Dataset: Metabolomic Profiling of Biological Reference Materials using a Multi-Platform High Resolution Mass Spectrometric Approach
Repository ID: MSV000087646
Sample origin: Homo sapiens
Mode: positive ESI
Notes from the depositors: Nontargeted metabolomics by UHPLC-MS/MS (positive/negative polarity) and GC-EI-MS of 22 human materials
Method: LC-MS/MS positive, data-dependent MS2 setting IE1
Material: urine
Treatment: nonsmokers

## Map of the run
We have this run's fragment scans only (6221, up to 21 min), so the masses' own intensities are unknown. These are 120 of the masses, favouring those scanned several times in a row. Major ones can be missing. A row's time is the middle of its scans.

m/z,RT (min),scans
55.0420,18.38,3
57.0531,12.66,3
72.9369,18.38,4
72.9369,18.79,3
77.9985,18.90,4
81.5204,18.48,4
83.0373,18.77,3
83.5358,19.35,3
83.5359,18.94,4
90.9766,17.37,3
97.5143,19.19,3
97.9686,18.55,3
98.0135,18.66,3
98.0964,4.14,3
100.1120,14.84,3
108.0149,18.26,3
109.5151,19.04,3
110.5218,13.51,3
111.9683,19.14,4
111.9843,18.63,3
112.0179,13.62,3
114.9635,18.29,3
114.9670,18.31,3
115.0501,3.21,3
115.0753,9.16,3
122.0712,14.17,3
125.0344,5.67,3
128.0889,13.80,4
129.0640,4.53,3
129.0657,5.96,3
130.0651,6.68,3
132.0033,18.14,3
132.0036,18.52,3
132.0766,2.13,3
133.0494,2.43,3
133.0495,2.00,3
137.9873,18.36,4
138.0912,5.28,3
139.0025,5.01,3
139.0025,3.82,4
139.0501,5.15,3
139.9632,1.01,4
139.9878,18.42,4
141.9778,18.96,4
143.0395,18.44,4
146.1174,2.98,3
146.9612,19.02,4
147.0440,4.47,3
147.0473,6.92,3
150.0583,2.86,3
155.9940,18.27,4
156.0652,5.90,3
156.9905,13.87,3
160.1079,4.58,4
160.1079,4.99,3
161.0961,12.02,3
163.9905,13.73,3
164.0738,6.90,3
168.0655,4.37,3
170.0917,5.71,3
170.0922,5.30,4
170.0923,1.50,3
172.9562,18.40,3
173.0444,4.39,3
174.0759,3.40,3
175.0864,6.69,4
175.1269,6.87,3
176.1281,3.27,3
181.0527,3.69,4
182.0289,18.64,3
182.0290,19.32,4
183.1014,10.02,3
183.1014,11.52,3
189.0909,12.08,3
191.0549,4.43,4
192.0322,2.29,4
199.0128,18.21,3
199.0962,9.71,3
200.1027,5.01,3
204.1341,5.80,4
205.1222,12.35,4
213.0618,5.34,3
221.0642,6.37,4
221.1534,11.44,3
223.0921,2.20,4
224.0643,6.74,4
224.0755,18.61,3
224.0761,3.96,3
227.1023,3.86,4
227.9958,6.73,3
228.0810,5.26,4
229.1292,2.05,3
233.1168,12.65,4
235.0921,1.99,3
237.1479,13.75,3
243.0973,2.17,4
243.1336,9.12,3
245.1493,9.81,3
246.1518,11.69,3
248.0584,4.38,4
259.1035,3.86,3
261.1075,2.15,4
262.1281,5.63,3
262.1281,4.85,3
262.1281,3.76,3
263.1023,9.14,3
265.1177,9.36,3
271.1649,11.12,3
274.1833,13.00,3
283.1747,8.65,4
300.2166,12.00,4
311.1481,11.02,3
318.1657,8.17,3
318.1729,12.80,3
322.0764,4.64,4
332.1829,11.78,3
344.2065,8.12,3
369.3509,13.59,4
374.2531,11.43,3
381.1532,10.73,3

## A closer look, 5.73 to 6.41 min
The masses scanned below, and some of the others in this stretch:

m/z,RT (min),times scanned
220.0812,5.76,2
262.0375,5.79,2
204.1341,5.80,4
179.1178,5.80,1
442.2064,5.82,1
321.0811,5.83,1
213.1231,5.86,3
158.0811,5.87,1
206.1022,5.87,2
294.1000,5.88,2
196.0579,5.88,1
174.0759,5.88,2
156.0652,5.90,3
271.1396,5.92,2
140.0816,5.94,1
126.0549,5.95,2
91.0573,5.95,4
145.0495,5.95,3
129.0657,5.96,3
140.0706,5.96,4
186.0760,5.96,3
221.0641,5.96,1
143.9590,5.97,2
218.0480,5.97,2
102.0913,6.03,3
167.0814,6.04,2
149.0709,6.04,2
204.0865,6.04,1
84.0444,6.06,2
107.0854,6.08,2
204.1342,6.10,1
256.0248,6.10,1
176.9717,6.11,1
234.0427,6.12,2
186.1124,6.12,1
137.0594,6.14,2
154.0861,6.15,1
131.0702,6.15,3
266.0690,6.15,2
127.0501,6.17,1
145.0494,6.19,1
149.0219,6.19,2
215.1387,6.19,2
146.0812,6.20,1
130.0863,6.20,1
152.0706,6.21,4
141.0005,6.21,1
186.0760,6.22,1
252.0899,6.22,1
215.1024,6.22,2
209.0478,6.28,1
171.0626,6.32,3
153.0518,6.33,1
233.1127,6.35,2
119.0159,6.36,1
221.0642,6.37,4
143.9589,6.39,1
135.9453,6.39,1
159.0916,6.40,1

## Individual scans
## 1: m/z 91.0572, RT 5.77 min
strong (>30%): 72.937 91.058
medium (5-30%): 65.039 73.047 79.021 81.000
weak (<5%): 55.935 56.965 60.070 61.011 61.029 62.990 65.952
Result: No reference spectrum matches. No confident formula. Mass differences fit H2O to 73.047.

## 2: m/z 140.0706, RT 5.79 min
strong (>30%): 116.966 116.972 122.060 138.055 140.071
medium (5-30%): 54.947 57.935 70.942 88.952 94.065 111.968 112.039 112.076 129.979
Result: The ion is C7H10NO2+.

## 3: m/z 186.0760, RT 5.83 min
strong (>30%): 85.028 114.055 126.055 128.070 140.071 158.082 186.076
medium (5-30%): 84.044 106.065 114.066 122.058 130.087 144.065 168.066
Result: The ion is C8H12NO4+.
Fragment ions: 186.076 = C8H12NO4+ precursor; 168.066 = C8H10NO3+ (loss of H2O); 158.082 = C7H12NO3+ (loss of CO); 144.065 = C6H10NO3+ (loss of C2H2O); 140.071 = C7H10NO2+ (loss of CH2O2); 130.087 = C6H12NO2+ (loss of C2O2); 128.070 = C6H10NO2+ (loss of C2H2O2); 126.055 = C6H8NO2+ (loss of C2H4O2); 114.055 = C5H8NO2+ (loss of C3H4O2); 106.065 = C7H8N+ (loss of CH4O4); 85.028 = C4H5O2+ (loss of C4H7NO2); 84.044 = C4H6NO+ (loss of C4H6O3)

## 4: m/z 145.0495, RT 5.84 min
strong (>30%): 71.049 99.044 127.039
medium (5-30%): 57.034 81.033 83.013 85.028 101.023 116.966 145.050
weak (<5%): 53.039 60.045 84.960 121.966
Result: The ion is C6H9O4+.
Fragment ions: 145.050 = C6H9O4+ precursor; 127.039 = C6H7O3+ (loss of H2O); 101.023 = C4H5O3+ (loss of C2H4O); 99.044 = C5H7O2+ (loss of CH2O2); 85.028 = C4H5O2+ (loss of C2H4O2); 83.013 = C4H3O2+ (loss of C2H6O2); 81.033 = C5H5O+ (loss of CH2O2 + H2O); 71.049 = C4H7O+ (loss of C2H2O3); 57.034 = C3H5O+ (loss of C3H4O3)

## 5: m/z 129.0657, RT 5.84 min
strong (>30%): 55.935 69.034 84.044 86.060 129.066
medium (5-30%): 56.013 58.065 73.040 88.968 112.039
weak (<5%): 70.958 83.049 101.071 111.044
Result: Neutral formula C5H8N2O2 ([M+H]+); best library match 5,6-dihydro thymine, SMILES CC1CNC(=O)NC1=O.
Fragment ions: 129.066 = C5H9N2O2+ precursor; 112.039 = C5H6NO2+ (loss of NH3); 101.071 = C4H9N2O+ (loss of CO); 86.060 = C4H8NO+ (loss of HNCO); 84.044 = C4H6NO+ (loss of CH3NO); 73.040 = C2H5N2O+ (loss of C3H4O); 69.034 = C4H5O+ (loss of CH4N2O); 58.065 = C3H8N+ (loss of C2HNO2); 56.013 = C2H2NO+ (loss of C3H7NO)

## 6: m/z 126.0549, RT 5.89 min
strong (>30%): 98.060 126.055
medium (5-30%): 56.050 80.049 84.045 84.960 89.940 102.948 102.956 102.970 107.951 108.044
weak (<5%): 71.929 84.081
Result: The ion is C6H8NO2+.
Fragment ions: 126.055 = C6H8NO2+ precursor; 108.044 = C6H6NO+ (loss of H2O); 98.060 = C5H8NO+ (loss of CO); 84.045 = C4H6NO+ (loss of C2H2O); 80.049 = C5H6N+ (loss of CH2O2); 56.050 = C3H6N+ (loss of C3H2O2)

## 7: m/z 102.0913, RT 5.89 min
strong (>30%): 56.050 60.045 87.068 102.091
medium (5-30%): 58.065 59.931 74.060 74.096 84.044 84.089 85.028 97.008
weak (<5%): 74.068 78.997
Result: The ion is C5H12NO+.
Fragment ions: 102.091 = C5H12NO+ precursor; 74.096 = C4H12N+ (loss of CO); 74.060 = C3H8NO+ (loss of C2H4); 60.045 = C2H6NO+ (loss of C3H6); 58.065 = C3H8N+ (loss of C2H4O); 56.050 = C3H6N+ (loss of C2H6O)

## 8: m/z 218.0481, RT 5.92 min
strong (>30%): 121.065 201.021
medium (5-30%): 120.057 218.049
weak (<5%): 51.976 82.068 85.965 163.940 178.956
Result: The ion is C8H12NO4S+.
Fragment ions: 218.049 = C8H12NO4S+ precursor; 201.021 = C8H9O4S+ (loss of NH3); 121.065 = C8H9O+ (loss of H3NO3S)

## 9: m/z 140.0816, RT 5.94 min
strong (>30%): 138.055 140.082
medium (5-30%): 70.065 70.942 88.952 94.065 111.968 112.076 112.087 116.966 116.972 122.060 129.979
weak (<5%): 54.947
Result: C6H10N3O+; most likely C6H9N3O as [M+H]+. No structure assigned.

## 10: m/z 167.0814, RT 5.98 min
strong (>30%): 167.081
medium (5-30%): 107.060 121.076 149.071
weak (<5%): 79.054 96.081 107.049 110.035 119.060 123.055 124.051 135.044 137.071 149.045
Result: C8H11N2O2+; most likely C8H10N2O2 as [M+H]+. No structure assigned.
Fragment ions: 167.081 = C8H11N2O2+ precursor; 149.071 = C8H9N2O+ (loss of H2O); 137.071 = C7H9N2O+ (loss of CH2O); 123.055 = C6H7N2O+ (loss of C2H4O); 121.076 = C7H9N2+ (loss of CH2O2); 119.060 = C7H7N2+ (loss of CH4O2); 107.060 = C6H7N2+ (loss of C2H4O2); 107.049 = C7H7O+ (loss of CH4N2O); 96.081 = C6H10N+ (loss of C2HNO2); 79.054 = C6H7+ (loss of C2H4N2O2)
Candidates, with the chance of each: 5,7,8,9-tetrahydrooxepino[3,4-b]pyrazin-8-ol, OC1COCc2nccnc2C1 as [M+H]+: 0.30; [(7S)-7,8-dihydro-5H-pyrano[3,4-b]pyrazin-7-yl]methanol, OCC1Cc2nccnc2CO1 as [M+H]+: 0.16; 3-[3-(hydroxymethyl)pyrazin-2-yl]propane-1,2-diol, OCc1nccnc1CC(O)CO as [M+H-H2O]+: 0.03; other: 0.51

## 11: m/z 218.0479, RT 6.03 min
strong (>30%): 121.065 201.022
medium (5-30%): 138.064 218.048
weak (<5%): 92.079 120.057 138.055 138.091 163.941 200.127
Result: The ion is C8H12NO4S+.
Fragment ions: 218.048 = C8H12NO4S+ precursor; 201.022 = C8H9O4S+ (loss of NH3); 138.055 = C7H8NO2+ (loss of CH4O2S); 121.065 = C8H9O+ (loss of H3NO3S)

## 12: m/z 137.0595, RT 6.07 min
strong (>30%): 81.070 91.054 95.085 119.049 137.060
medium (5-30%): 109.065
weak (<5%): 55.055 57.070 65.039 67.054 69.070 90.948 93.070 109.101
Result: The ion is C8H9O2+. May be an in-source fragment.
Fragment ions: 137.060 = C8H9O2+ precursor; 119.049 = C8H7O+ (loss of H2O); 109.065 = C7H9O+ (loss of CO); 91.054 = C7H7+ (loss of CH2O2); 81.070 = C6H9+ (loss of C2O2); 67.054 = C5H7+ (loss of C3H2O2)

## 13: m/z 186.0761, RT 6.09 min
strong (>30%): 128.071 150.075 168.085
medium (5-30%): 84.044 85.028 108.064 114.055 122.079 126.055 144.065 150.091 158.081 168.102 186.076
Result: The ion is C8H12NO4+. This scan alone may not settle the call.

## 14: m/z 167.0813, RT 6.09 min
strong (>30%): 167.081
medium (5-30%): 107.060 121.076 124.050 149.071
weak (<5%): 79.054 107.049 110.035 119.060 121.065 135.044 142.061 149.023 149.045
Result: The ion is C8H11N2O2+.
Fragment ions: 167.081 = C8H11N2O2+ precursor; 149.071 = C8H9N2O+ (loss of H2O); 121.076 = C7H9N2+ (loss of CH2O2); 119.060 = C7H7N2+ (loss of CH4O2); 107.060 = C6H7N2+ (loss of C2H4O2); 107.049 = C7H7O+ (loss of CH4N2O); 79.054 = C6H7+ (loss of C2H4N2O2)

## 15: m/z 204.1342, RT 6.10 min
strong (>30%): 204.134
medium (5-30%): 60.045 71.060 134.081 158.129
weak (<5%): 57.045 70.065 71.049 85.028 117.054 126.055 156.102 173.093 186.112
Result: C8H18N3O3+; most likely C8H17N3O3 as [M+H]+. No structure assigned.
Fragment ions: 204.134 = C8H18N3O3+ precursor; 173.093 = C7H13N2O3+ (loss of CH5N); 158.129 = C7H16N3O+ (loss of CH2O2); 134.081 = C5H12NO3+ (loss of C3H6N2); 126.055 = C6H8NO2+; 117.054 = C5H9O3+ (loss of C3H9N3); 85.028 = C4H5O2+ (loss of C4H13N3O); 71.060 = C3H7N2+ (loss of C5H11NO3); 71.049 = C4H7O+ (loss of C4H11N3O2); 70.065 = C4H8N+ (loss of C4H10N2O3); 60.045 = C2H6NO+ (loss of C6H12N2O2); 57.045 = C2H5N2+ (loss of C6H13NO3)
Candidates for C8H17N3O3 [M+H]+, with the chance of each: CN=C(NC)NCCCC(O)C(=O)O (in silico): 0.11; other: 0.89

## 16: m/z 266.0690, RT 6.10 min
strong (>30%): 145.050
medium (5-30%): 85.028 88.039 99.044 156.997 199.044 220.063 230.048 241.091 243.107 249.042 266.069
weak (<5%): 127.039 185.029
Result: C9H16NO6S+; most likely C9H15NO6S as [M+H]+. No structure assigned. Class: Carboxylic acids and derivatives.
Fragment ions: 266.069 = C9H16NO6S+ precursor; 249.042 = C9H13O6S+ (loss of NH3); 230.048 = C9H12NO4S+ (loss of 2 H2O); 220.063 = C8H14NO4S+ (loss of CH2O2); 145.050 = C6H9O4+ (loss of C3H7NO2S); 127.039 = C6H7O3+ (loss of C3H9NO3S); 99.044 = C5H7O2+ (loss of C4H9NO4S); 88.039 = C3H6NO2+ (loss of C6H10O4S); 85.028 = C4H5O2+ (loss of C5H11NO4S)
Candidates for C9H15NO6S [M+H]+, with the chance of each: NC(CSC(CCC(=O)O)CC(=O)O)C(=O)O (in silico): 0.12; NC(CSCC(CCC(=O)O)C(=O)O)C(=O)O (in silico): 0.03; other: 0.85

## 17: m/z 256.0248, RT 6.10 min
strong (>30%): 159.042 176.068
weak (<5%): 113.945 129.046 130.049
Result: Tentative composition C8H11NNaO5S+.
Fragment ions: 176.068 = C8H11NNaO2+ (loss of SO3); 159.042 = C8H8NaO2+ (loss of H3NO3S); 130.049 = C5H8NO3+ (loss of C3H3NaO2S)

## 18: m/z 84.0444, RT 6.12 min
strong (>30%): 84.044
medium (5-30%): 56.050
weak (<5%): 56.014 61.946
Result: C4H6NO+; most likely C4H5NO as [M+H]+. No structure assigned.
Fragment ions: 84.044 = C4H6NO+ precursor; 56.050 = C3H6N+ (loss of CO); 56.014 = C2H2NO+ (loss of C2H4)
Candidates for C4H5NO [M+H]+, with the chance of each: allyl isocyanate, C=CCN=C=O: 0.05; 3-methylideneazetidin-2-one, C=C1CNC1=O: 0.05; 3-ethenylaziridin-2-one, C=CC1NC1=O: 0.04; other: 0.86

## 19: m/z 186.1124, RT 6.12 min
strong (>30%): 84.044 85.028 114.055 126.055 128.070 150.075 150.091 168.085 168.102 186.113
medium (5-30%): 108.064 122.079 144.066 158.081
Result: C9H16NO3+; most likely C9H15NO3 as [M+H]+. No structure assigned.
Fragment ions: 186.113 = C9H16NO3+ precursor; 168.102 = C9H14NO2+ (loss of H2O); 158.081 = C7H12NO3+ (loss of C2H4); 150.091 = C9H12NO+ (loss of 2 H2O); 144.066 = C6H10NO3+ (loss of C3H6); 128.070 = C6H10NO2+ (loss of C3H6O); 126.055 = C6H8NO2+ (loss of C3H8O); 114.055 = C5H8NO2+ (loss of C4H8O); 85.028 = C4H5O2+ (loss of C5H11NO); 84.044 = C4H6NO+ (loss of C5H10O2)

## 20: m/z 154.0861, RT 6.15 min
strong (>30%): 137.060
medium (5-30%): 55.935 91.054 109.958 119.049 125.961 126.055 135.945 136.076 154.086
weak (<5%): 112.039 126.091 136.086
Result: The ion is C8H12NO2+.
Fragment ions: 154.086 = C8H12NO2+ precursor; 137.060 = C8H9O2+ (loss of NH3); 136.076 = C8H10NO+ (loss of H2O); 126.055 = C6H8NO2+ (loss of C2H4); 119.049 = C8H7O+ (loss of H2O + NH3); 91.054 = C7H7+ (loss of CH5NO2)

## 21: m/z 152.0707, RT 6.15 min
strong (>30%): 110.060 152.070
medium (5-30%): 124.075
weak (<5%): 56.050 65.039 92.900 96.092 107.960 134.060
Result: The ion is C8H10NO2+.
Fragment ions: 152.070 = C8H10NO2+ precursor; 134.060 = C8H8NO+ (loss of H2O); 124.075 = C7H10NO+ (loss of CO); 110.060 = C6H8NO+ (loss of C2H2O)

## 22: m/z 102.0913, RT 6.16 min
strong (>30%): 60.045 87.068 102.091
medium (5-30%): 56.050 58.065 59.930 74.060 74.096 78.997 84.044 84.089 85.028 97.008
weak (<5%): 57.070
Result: The ion is C5H12NO+.
Fragment ions: 102.091 = C5H12NO+ precursor; 74.096 = C4H12N+ (loss of CO); 74.060 = C3H8NO+ (loss of C2H4); 60.045 = C2H6NO+ (loss of C3H6); 58.065 = C3H8N+ (loss of C2H4O); 57.070 = C4H9+ (loss of CH3NO); 56.050 = C3H6N+ (loss of C2H6O)

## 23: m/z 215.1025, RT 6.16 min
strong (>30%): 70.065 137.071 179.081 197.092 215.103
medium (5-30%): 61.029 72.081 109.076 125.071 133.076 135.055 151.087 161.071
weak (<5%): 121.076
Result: C9H15N2O4+; most likely C9H14N2O4 as [M+H]+. No structure assigned.
Fragment ions: 215.103 = C9H15N2O4+ precursor; 197.092 = C9H13N2O3+ (loss of H2O); 179.081 = C9H11N2O2+ (loss of 2 H2O); 161.071 = C9H9N2O+ (loss of 3 H2O); 151.087 = C8H11N2O+ (loss of CH2O2 + H2O); 137.071 = C7H9N2O+ (loss of C2H6O3); 135.055 = C7H7N2O+; 133.076 = C8H9N2+; 125.071 = C6H9N2O+ (loss of C3H6O3); 121.076 = C7H9N2+ (loss of C2H6O4); 109.076 = C6H9N2+ (loss of C3H6O4); 72.081 = C4H10N+ (loss of C5H5NO4); 70.065 = C4H8N+ (loss of C5H7NO4); 61.029 = C2H5O2+ (loss of C7H10N2O2)
Candidates for C9H14N2O4 [M+H]+, with the chance of each: 1-(5-methylpyrazin-2-yl)butane-1,2,3,4-tetrol, Cc1cnc(C(O)C(O)C(O)CO)cn1: 0.21; 1-(6-methylpyrazin-2-yl)butane-1,2,3,4-tetrol, Cc1cncc(C(O)C(O)C(O)CO)n1: 0.15; 1-(5-methylpyridazin-4-yl)butane-1,2,3,4-tetrol, Cc1cnncc1C(O)C(O)C(O)CO: 0.03; Cc1nccnc1C(O)C(O)C(O)CO (in silico): 0.03; other: 0.58

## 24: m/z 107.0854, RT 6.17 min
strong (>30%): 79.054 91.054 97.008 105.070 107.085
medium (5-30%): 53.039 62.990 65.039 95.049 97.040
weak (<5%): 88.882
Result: The ion is C8H11+.
Fragment ions: 107.085 = C8H11+ precursor; 91.054 = C7H7+ (loss of CH4); 79.054 = C6H7+ (loss of C2H4); 65.039 = C5H5+ (loss of C3H6); 53.039 = C4H5+ (loss of C4H6)
Candidates for C8H12O [M+H-H2O]+, with the chance of each: 2,5-dimethylcyclohexa-2,4-dien-1-ol, CC1=CC=C(C)C(O)C1: 0.07; 1,5-dimethylcyclohexa-2,4-dien-1-ol, CC1=CC=CC(C)(O)C1: 0.06; 1,4-dimethylcyclohexa-2,4-dien-1-ol, CC1=CCC(C)(O)C=C1: 0.05; other: 0.82

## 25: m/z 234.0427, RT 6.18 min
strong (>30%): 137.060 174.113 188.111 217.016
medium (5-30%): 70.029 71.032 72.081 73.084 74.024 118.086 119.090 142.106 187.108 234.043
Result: C8H12NO5S+; most likely C8H11NO5S as [M+H]+. No structure assigned.
Fragment ions: 234.043 = C8H12NO5S+ precursor; 217.016 = C8H9O5S+ (loss of NH3); 137.060 = C8H9O2+ (loss of H3NO3S); 118.086 = C5H12NO2+ (loss of C3O3S); 74.024 = C2H4NO2+ (loss of C6H8O3S); 72.081 = C4H10N+ (loss of C4H2O5S); 70.029 = C3H4NO+ (loss of C5H8O4S)

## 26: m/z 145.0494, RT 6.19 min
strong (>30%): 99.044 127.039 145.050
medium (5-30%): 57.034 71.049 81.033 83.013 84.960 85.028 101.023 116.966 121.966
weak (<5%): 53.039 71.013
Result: The ion is C6H9O4+.
Fragment ions: 145.050 = C6H9O4+ precursor; 127.039 = C6H7O3+ (loss of H2O); 101.023 = C4H5O3+ (loss of C2H4O); 99.044 = C5H7O2+ (loss of CH2O2); 85.028 = C4H5O2+ (loss of C2H4O2); 83.013 = C4H3O2+ (loss of C2H6O2); 81.033 = C5H5O+ (loss of CH2O2 + H2O); 71.049 = C4H7O+ (loss of C2H2O3); 71.013 = C3H3O2+ (loss of C3H6O2); 57.034 = C3H5O+ (loss of C3H4O3); 53.039 = C4H5+ (loss of C2H4O4)

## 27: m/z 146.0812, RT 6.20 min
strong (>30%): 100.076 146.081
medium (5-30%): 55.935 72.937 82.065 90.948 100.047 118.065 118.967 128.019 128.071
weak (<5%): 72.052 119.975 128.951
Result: C6H12NO3+; most likely C6H11NO3 as [M+H]+. No structure assigned.
Fragment ions: 146.081 = C6H12NO3+ precursor; 128.071 = C6H10NO2+ (loss of H2O); 100.076 = C5H10NO+ (loss of CH2O2); 82.065 = C5H8N+ (loss of CH2O2 + H2O)
Candidates for C6H11NO3 [M+H]+, with the chance of each: O=C(O)C1CCC(O)CN1: 0.07; O=C(O)C1CC(O)CCN1: 0.05; other: 0.88

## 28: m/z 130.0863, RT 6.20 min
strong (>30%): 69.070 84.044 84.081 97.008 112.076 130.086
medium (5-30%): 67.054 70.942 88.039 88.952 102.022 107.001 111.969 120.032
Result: The ion is C6H12NO2+.
Fragment ions: 130.086 = C6H12NO2+ precursor; 112.076 = C6H10NO+ (loss of H2O); 88.039 = C3H6NO2+ (loss of C3H6); 84.081 = C5H10N+ (loss of CH2O2); 84.044 = C4H6NO+ (loss of C2H6O); 69.070 = C5H9+ (loss of CH3NO2); 67.054 = C5H7+ (loss of CH5NO2)

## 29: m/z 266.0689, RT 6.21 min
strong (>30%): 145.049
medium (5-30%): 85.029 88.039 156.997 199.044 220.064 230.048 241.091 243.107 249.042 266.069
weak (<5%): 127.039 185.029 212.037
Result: C9H16NO6S+; most likely C9H15NO6S as [M+H]+. No structure assigned. Class: Carboxylic acids and derivatives.
Fragment ions: 266.069 = C9H16NO6S+ precursor; 249.042 = C9H13O6S+ (loss of NH3); 230.048 = C9H12NO4S+ (loss of 2 H2O); 220.064 = C8H14NO4S+ (loss of CH2O2); 212.037 = C9H10NO3S+ (loss of 3 H2O); 145.049 = C6H9O4+ (loss of C3H7NO2S); 127.039 = C6H7O3+ (loss of C3H9NO3S); 88.039 = C3H6NO2+ (loss of C6H10O4S); 85.029 = C4H5O2+ (loss of C5H11NO4S)
Candidates for C9H15NO6S [M+H]+, with the chance of each: NC(CSC(CCC(=O)O)CC(=O)O)C(=O)O (in silico): 0.12; NC(CSCC(CCC(=O)O)C(=O)O)C(=O)O (in silico): 0.03; other: 0.85

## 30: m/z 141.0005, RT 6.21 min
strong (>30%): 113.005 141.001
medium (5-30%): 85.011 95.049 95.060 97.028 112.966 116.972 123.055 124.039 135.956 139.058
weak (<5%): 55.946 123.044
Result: Tentative composition C6H5O2S+.

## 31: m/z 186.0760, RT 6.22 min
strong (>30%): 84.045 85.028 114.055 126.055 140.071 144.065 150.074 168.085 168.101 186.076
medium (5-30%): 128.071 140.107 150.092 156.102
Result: The ion is C8H12NO4+.
Fragment ions: 186.076 = C8H12NO4+ precursor; 144.065 = C6H10NO3+ (loss of C2H2O); 140.071 = C7H10NO2+ (loss of CH2O2); 128.071 = C6H10NO2+ (loss of C2H2O2); 126.055 = C6H8NO2+ (loss of C2H4O2); 114.055 = C5H8NO2+ (loss of C3H4O2); 85.028 = C4H5O2+ (loss of C4H7NO2); 84.045 = C4H6NO+ (loss of C4H6O3)

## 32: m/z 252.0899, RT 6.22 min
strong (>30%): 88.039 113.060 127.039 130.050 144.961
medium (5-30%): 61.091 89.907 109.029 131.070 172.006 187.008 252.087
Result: C9H18NO5S+; most likely C9H17NO5S as [M+H]+. No structure assigned.
Fragment ions: 252.087 = C9H18NO5S+ precursor; 172.006 = C6H6NO3S+; 131.070 = C6H11O3+ (loss of C3H7NO2S); 130.050 = C5H8NO3+ (loss of C4H10O2S); 127.039 = C6H7O3+; 113.060 = C6H9O2+ (loss of C3H9NO3S); 109.029 = C6H5O2+; 88.039 = C3H6NO2+ (loss of C6H12O3S)

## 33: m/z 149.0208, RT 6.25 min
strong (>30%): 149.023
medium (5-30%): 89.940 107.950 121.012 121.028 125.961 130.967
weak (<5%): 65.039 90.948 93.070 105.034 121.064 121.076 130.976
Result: Likely inorganic or metal-containing ion.

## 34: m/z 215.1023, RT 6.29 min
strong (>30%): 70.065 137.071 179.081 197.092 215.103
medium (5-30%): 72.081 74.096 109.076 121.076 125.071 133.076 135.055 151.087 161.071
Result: C9H15N2O4+; most likely C9H14N2O4 as [M+H]+. No structure assigned. Class: Diazines.
Fragment ions: 215.103 = C9H15N2O4+ precursor; 197.092 = C9H13N2O3+ (loss of H2O); 179.081 = C9H11N2O2+ (loss of 2 H2O); 161.071 = C9H9N2O+ (loss of 3 H2O); 151.087 = C8H11N2O+ (loss of CH2O2 + H2O); 137.071 = C7H9N2O+ (loss of C2H6O3); 135.055 = C7H7N2O+; 133.076 = C8H9N2+; 125.071 = C6H9N2O+ (loss of C3H6O3); 121.076 = C7H9N2+ (loss of C2H6O4); 109.076 = C6H9N2+ (loss of C3H6O4); 74.096 = C4H12N+ (loss of C5H3NO4); 72.081 = C4H10N+ (loss of C5H5NO4); 70.065 = C4H8N+ (loss of C5H7NO4)
Candidates for C9H14N2O4 [M+H]+, with the chance of each: 1-(5-methylpyrazin-2-yl)butane-1,2,3,4-tetrol, Cc1cnc(C(O)C(O)C(O)CO)cn1: 0.21; 1-(6-methylpyrazin-2-yl)butane-1,2,3,4-tetrol, Cc1cncc(C(O)C(O)C(O)CO)n1: 0.15; 1-(5-methylpyridazin-4-yl)butane-1,2,3,4-tetrol, Cc1cnncc1C(O)C(O)C(O)CO: 0.03; Cc1nccnc1C(O)C(O)C(O)CO (in silico): 0.03; other: 0.58

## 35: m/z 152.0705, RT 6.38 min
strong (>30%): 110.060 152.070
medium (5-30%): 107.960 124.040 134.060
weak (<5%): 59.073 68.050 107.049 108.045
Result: The ion is C8H10NO2+.
Fragment ions: 152.070 = C8H10NO2+ precursor; 134.060 = C8H8NO+ (loss of H2O); 124.040 = C6H6NO2+ (loss of C2H4); 110.060 = C6H8NO+ (loss of C2H2O); 107.049 = C7H7O+ (loss of CH3NO); 68.050 = C4H6N+ (loss of C4H4O2)

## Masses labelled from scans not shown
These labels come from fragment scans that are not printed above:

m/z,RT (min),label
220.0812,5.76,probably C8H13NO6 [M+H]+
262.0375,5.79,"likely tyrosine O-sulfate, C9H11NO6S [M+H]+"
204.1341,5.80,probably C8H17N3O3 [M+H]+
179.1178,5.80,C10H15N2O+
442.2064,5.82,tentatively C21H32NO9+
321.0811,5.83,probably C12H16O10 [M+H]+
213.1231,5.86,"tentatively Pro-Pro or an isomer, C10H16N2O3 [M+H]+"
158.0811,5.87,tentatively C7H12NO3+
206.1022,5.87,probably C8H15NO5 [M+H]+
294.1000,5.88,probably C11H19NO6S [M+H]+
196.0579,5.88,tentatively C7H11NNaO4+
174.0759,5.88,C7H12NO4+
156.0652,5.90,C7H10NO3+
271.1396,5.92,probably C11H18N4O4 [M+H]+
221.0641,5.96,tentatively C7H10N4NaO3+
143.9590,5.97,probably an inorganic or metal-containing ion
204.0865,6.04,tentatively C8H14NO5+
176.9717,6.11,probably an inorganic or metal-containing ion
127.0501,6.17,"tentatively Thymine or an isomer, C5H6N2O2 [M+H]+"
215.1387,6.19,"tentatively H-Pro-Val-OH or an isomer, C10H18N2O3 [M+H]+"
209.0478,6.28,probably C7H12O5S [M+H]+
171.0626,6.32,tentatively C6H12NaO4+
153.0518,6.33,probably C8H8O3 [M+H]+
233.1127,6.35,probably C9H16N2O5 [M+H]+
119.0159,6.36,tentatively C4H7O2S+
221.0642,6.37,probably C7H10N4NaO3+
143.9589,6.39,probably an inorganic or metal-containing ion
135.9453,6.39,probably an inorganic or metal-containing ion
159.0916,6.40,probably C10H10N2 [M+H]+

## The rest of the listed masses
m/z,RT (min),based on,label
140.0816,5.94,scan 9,probably C6H9N3O [M+H]+
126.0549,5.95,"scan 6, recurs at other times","C6H8NO2+ (perhaps background, or a peak's tail)"
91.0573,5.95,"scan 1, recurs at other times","no label (perhaps background, or a peak's tail)"
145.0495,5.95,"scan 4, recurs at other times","C6H9O4+ (perhaps background, or a peak's tail)"
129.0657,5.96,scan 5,"putatively 5,6-dihydro thymine, C5H8N2O2 [M+H]+"
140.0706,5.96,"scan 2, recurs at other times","probably C7H10NO2+ (perhaps background, or a peak's tail)"
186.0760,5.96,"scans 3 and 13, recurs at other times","C8H12NO4+ (perhaps background, or a peak's tail)"
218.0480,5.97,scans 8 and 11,C8H12NO4S+
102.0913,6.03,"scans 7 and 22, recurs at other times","C5H12NO+ (perhaps background, or a peak's tail)"
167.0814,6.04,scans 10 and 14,probably C8H10N2O2 [M+H]+
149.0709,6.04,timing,probably [M+H-H2O]+ of the molecule that gives 167.0814 (C8H10N2O2)
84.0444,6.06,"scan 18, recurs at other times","probably C4H5NO [M+H]+ (perhaps background, or a peak's tail)"
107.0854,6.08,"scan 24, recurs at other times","C8H11+ (perhaps background, or a peak's tail)"
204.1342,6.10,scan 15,probably C8H17N3O3 [M+H]+
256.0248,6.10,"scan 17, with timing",probably [M+Na]+ of the molecule that gives 234.0427 (C8H11NO5S)
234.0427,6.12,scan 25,probably C8H11NO5S [M+H]+
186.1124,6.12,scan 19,probably C9H15NO3 [M+H]+
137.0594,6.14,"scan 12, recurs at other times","C8H9O2+ (perhaps background, or a peak's tail)"
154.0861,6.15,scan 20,C8H12NO2+
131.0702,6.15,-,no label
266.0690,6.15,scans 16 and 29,probably C9H15NO6S [M+H]+
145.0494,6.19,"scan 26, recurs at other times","C6H9O4+ (perhaps background, or a peak's tail)"
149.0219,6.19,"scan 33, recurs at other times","probably an inorganic or metal-containing ion (perhaps background, or a peak's tail)"
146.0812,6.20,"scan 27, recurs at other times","probably C6H11NO3 [M+H]+ (perhaps background, or a peak's tail)"
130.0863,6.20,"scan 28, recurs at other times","C6H12NO2+ (perhaps background, or a peak's tail)"
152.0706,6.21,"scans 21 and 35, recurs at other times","C8H10NO2+ (perhaps background, or a peak's tail)"
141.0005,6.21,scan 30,tentatively C6H5O2S+
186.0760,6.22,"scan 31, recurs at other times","C8H12NO4+ (perhaps background, or a peak's tail)"
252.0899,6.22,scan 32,probably C9H17NO5S [M+H]+
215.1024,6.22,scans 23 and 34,probably C9H14N2O4 [M+H]+

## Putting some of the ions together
- At 6.04 min, 2 masses probably come from one molecule, C8H10N2O2: 167.0814 [M+H]+ and 149.0709 [M+H-H2O]+.
- At 6.12 min, 2 masses probably come from one molecule, C8H11NO5S: 234.0427 [M+H]+ and 256.0248 [M+Na]+.